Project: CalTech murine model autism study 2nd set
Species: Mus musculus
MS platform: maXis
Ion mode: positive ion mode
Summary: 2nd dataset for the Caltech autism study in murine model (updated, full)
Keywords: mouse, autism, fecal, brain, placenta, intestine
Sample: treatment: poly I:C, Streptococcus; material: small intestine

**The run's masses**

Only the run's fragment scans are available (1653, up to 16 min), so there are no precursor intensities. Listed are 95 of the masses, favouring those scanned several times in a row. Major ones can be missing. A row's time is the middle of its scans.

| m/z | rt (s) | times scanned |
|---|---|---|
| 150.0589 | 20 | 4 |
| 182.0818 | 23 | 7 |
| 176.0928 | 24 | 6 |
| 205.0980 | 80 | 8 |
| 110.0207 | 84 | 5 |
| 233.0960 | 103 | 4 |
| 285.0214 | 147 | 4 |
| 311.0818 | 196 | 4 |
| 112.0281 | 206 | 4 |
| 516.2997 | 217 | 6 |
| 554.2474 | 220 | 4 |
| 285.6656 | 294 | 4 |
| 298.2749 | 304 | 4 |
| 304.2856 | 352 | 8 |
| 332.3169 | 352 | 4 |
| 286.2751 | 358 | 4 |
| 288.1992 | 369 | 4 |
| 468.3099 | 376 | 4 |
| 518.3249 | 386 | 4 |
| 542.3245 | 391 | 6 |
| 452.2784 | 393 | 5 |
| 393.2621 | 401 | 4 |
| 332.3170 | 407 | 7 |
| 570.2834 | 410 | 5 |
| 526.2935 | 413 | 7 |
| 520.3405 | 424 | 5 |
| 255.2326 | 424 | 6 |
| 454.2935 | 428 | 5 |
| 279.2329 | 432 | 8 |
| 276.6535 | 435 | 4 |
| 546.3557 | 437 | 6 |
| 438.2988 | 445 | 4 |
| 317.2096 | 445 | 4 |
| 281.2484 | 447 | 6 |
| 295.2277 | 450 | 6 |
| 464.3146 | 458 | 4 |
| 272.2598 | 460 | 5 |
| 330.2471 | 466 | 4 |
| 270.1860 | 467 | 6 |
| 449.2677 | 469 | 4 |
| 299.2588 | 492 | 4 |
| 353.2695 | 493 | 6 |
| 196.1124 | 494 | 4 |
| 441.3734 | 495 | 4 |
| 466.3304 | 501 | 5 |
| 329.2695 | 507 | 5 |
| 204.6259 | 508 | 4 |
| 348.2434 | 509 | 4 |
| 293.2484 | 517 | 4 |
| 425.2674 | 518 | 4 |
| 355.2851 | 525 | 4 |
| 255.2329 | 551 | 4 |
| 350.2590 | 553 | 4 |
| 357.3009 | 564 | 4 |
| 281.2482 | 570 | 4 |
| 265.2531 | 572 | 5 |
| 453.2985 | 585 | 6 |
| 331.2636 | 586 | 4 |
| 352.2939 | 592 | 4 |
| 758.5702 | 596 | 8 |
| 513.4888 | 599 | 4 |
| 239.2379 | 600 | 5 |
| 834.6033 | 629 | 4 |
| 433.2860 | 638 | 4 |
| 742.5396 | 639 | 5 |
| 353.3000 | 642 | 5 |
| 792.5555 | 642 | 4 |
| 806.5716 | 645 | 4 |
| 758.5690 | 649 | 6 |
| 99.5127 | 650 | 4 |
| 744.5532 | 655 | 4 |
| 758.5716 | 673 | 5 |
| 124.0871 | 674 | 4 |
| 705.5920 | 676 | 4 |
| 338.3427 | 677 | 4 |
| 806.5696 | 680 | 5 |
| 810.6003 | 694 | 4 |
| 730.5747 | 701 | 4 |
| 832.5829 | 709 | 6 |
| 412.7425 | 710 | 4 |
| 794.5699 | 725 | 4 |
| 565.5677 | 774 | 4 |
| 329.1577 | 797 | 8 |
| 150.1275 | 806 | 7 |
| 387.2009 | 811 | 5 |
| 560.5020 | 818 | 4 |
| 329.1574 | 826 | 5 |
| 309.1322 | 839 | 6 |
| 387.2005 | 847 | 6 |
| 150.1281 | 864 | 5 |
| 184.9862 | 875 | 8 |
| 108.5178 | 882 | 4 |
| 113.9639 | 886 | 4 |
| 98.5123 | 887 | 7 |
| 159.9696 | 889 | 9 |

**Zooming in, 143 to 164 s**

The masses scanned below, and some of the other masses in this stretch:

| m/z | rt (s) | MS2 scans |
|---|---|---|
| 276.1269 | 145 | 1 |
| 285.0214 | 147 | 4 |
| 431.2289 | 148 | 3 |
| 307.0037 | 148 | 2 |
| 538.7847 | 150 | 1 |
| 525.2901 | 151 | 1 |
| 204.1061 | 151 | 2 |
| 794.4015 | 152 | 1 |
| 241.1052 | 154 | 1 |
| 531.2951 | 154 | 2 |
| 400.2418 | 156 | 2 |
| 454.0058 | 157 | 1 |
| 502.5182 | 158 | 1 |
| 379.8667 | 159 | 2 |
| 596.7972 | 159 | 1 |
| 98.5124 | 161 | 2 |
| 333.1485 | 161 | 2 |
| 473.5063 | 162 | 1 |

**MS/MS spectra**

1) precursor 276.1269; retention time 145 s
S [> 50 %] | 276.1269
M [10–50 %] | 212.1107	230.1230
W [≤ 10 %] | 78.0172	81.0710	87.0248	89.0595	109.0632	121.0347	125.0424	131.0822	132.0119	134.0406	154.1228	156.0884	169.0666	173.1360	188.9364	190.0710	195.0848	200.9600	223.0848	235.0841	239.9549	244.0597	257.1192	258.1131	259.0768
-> Tentative composition C12H22NO4S+.

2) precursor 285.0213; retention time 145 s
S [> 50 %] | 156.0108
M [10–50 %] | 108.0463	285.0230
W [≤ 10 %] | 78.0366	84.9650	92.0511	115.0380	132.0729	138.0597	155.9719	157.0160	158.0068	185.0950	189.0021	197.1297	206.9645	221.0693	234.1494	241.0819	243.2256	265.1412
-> Tentatively Sulfachloropyridazine, Nc1ccc(S(=O)(=O)Nc2ccc(Cl)nn2)cc1 (C10H9ClN4O2S, [M+H]+). Estimated probability 0.61. Likely class: Benzene and substituted derivatives.
Chance of each structure for C10H9ClN4O2S [M+H]+: Sulfachloropyridazine, Nc1ccc(S(=O)(=O)Nc2ccc(Cl)nn2)cc1: 61% | Sulfaclozine, Nc1ccc(S(=O)(=O)Nc2cncc(Cl)n2)cc1: 4% | not listed: 35%
Fragment ions: m/z 285.0230 precursor | m/z 156.0108 C4H4N4OS+•

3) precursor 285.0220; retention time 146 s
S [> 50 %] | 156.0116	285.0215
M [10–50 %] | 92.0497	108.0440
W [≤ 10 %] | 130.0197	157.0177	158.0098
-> Tentatively Sulfachloropyridazine, Nc1ccc(S(=O)(=O)Nc2ccc(Cl)nn2)cc1 (C10H9ClN4O2S, [M+H]+). Estimated probability 0.65.
Chance of each structure for C10H9ClN4O2S [M+H]+: Sulfachloropyridazine, Nc1ccc(S(=O)(=O)Nc2ccc(Cl)nn2)cc1: 65% | Sulfaclozine, Nc1ccc(S(=O)(=O)Nc2cncc(Cl)n2)cc1: 4% | not listed: 31%
Fragment ions: m/z 285.0215 precursor | m/z 156.0116 C6H6NO2S+ | m/z 108.0440 C6H6NO+ | m/z 92.0497 C6H6N+

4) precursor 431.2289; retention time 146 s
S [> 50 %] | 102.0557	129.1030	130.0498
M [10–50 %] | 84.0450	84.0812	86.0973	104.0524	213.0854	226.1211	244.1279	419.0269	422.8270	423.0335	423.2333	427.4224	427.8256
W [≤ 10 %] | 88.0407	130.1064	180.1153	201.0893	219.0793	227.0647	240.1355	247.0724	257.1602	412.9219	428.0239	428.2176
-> By mass alone: 130.0498 C5H8NO3+, 129.1030 C6H13N2O+, 102.0557 C4H8NO2+, 86.0973 C5H12N+, 84.0812 C5H10N+, 84.0450 C4H6NO+. Commonly read as 84.0812 (lysine or pipecolate immonium), though other structures fit. Formula: undetermined. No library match.

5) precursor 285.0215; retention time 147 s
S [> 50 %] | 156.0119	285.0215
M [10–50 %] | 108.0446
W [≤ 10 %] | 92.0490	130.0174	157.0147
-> Tentatively Sulfachloropyridazine, Nc1ccc(S(=O)(=O)Nc2ccc(Cl)nn2)cc1 (C10H9ClN4O2S, [M+H]+). Estimated probability 0.65. Likely class: Benzene and substituted derivatives.
Chance of each structure for C10H9ClN4O2S [M+H]+: Sulfachloropyridazine, Nc1ccc(S(=O)(=O)Nc2ccc(Cl)nn2)cc1: 65% | Sulfaclozine, Nc1ccc(S(=O)(=O)Nc2cncc(Cl)n2)cc1: 4% | not listed: 31%
Fragment ions: m/z 285.0215 precursor | m/z 156.0119 C6H6NO2S+ | m/z 130.0174 C4H5ClN3+ | m/z 108.0446 C6H6NO+ | m/z 92.0490 C6H6N+

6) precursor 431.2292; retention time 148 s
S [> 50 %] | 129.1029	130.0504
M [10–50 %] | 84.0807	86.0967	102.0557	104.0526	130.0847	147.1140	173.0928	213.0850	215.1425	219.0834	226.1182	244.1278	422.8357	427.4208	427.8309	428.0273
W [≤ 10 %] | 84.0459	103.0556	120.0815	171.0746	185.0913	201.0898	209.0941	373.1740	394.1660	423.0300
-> By mass alone: 173.0928 C7H13N2O3+, 130.0504 C5H8NO3+, 129.1029 C6H13N2O+, 120.0815 C8H10N+, 102.0557 C4H8NO2+, 86.0967 C5H12N+, 84.0807 C5H10N+. Commonly read as 84.0807 (lysine or pipecolate immonium), though other structures fit. Formula: undetermined. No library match.

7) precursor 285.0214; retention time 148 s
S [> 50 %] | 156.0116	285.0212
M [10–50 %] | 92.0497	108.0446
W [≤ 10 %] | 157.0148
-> Tentatively Sulfachloropyridazine, Nc1ccc(S(=O)(=O)Nc2ccc(Cl)nn2)cc1 (C10H9ClN4O2S, [M+H]+). Estimated probability 0.65.
Chance of each structure for C10H9ClN4O2S [M+H]+: Sulfachloropyridazine, Nc1ccc(S(=O)(=O)Nc2ccc(Cl)nn2)cc1: 65% | Sulfaclozine, Nc1ccc(S(=O)(=O)Nc2cncc(Cl)n2)cc1: 4% | not listed: 31%
Fragment ions: m/z 285.0212 precursor | m/z 156.0116 C6H6NO2S+ | m/z 108.0446 C6H6NO+ | m/z 92.0497 C6H6N+

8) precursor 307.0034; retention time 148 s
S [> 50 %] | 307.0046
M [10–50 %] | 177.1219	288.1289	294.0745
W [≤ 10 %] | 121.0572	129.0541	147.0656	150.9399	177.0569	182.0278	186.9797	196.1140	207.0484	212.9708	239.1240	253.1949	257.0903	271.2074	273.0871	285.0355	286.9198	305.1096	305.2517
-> Appears at about the same time as scan 2, and the two masses fit one molecule, C10H9ClN4O2S, as [M+H]+ there and [M+Na]+ here. The ion is then C10H9ClN4NaO2S+.

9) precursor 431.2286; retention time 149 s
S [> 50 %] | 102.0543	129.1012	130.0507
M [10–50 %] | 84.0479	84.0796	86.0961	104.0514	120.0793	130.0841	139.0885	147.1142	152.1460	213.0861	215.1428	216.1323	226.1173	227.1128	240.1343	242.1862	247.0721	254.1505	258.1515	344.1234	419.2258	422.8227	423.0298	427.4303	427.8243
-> By mass alone: 130.0507 C5H8NO3+, 86.0961 C5H12N+. Commonly read as 86.0961 (leucine or isoleucine immonium), though other structures fit. Formula: undetermined. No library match.

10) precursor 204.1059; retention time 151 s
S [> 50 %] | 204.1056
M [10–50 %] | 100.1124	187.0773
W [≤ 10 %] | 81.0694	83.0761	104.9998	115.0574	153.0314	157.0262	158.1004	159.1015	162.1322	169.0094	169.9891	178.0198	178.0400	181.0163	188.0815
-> Tentative composition C9H18NO2S+. This spectrum alone may not be enough to confirm it.

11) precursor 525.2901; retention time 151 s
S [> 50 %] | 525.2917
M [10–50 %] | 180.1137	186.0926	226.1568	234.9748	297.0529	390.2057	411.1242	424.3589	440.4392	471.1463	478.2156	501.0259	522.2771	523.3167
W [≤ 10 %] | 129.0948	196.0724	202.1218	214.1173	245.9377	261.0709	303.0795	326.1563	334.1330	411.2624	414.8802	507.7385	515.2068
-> Tentative composition C22H46NaO12+. This ion alone may not settle the call.

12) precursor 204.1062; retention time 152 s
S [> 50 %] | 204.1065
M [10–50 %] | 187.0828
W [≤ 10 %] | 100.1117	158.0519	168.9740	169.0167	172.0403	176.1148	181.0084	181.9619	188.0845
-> Composition C9H18NO2S+; not identified further. This scan alone may not settle the call.

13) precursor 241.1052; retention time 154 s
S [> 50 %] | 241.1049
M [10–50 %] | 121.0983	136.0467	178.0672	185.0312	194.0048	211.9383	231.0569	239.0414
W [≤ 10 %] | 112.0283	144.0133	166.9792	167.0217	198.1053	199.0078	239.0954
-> Tentative composition C10H18NaO5+. This ion alone may not settle the call.

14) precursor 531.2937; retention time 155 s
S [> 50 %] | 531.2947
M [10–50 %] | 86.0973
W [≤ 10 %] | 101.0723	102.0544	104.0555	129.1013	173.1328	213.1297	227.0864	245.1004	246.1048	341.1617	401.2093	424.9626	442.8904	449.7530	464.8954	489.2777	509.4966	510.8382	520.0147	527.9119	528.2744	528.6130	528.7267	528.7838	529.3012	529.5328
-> By mass alone: 173.1328 C13H17+, 102.0544 C4H8NO2+, 86.0973 C5H12N+. Commonly read as 86.0973 (leucine or isoleucine immonium), though other structures fit. Formula: undetermined. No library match.

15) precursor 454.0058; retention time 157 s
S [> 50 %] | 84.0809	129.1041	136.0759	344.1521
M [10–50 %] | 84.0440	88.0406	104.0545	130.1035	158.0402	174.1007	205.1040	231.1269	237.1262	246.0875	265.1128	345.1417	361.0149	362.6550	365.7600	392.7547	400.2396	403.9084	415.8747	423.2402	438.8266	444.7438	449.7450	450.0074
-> By mass alone: 84.0809 C5H10N+, 84.0440 C4H6NO+. Commonly read as 84.0809 (lysine or pipecolate immonium), 84.0440 (glutamate or glutamine fragment), though other structures fit. Formula: undetermined. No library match.

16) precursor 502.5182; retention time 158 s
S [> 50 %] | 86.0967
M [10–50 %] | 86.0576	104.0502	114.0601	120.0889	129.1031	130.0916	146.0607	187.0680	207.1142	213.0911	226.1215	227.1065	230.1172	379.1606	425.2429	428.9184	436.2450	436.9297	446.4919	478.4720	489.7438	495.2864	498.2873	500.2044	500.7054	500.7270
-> By mass alone: 129.1031 C6H13N2O+, 104.0502 C7H6N+, 86.0967 C5H12N+. Commonly read as 86.0967 (leucine or isoleucine immonium), though other structures fit. Formula: undetermined. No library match.

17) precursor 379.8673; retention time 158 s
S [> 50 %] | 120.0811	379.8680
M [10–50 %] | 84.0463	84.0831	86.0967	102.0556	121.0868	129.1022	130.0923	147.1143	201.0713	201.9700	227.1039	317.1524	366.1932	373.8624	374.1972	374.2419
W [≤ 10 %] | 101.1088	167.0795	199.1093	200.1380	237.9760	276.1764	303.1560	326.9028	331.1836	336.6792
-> By mass alone: 120.0811 C8H10N+, 102.0556 C4H8NO2+, 86.0967 C5H12N+. Commonly read as 120.0811 (phenylalanine immonium), 86.0967 (leucine or isoleucine immonium), though other structures fit. Formula: undetermined. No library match.

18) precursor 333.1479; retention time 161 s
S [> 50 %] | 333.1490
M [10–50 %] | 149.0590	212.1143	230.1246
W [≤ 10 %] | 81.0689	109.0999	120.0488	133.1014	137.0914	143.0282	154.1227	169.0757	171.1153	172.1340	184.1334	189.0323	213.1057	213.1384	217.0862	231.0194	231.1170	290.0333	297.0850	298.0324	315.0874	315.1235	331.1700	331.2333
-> By mass alone: 172.1340 C9H18NO2+, 133.1014 C10H13+. Formula: undetermined. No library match.

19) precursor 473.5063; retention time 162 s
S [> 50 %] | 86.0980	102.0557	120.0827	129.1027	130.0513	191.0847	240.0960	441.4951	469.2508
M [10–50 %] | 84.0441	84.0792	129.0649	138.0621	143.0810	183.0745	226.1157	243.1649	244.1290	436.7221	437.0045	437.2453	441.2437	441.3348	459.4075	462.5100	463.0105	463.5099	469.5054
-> By mass alone: 129.1027 C6H13N2O+, 102.0557 C4H8NO2+, 84.0441 C4H6NO+. Commonly read as 84.0441 (glutamate or glutamine fragment), though other structures fit. Formula: undetermined. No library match.

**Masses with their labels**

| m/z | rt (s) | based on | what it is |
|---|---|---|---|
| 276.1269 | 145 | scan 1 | tentatively C12H22NO4S+ |
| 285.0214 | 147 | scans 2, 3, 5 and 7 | tentatively Sulfachloropyridazine, C10H9ClN4O2S [M+H]+, often an added standard |
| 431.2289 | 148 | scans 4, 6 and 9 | unknown |
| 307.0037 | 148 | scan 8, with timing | probably [M+Na]+ of the molecule that gives 285.0214 (tentatively Sulfachloropyridazine), often an added standard |
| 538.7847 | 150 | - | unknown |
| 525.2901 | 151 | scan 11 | tentatively C22H46NaO12+ |
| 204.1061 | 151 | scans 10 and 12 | tentatively C9H18NO2S+ |
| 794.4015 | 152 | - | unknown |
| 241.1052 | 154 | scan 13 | tentatively C10H18NaO5+ |
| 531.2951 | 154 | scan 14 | unknown |
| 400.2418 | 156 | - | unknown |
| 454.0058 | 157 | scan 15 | unknown |
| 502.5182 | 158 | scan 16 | unknown |
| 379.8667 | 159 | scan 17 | unknown |
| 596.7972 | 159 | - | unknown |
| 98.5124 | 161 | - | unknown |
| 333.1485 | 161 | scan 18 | unknown |
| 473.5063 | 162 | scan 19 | unknown |

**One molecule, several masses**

- At 147 s, 2 masses probably come from one molecule, tentatively Sulfachloropyridazine (C10H9ClN4O2S), often an added standard: 285.0214 [M+H]+ and 307.0037 [M+Na]+.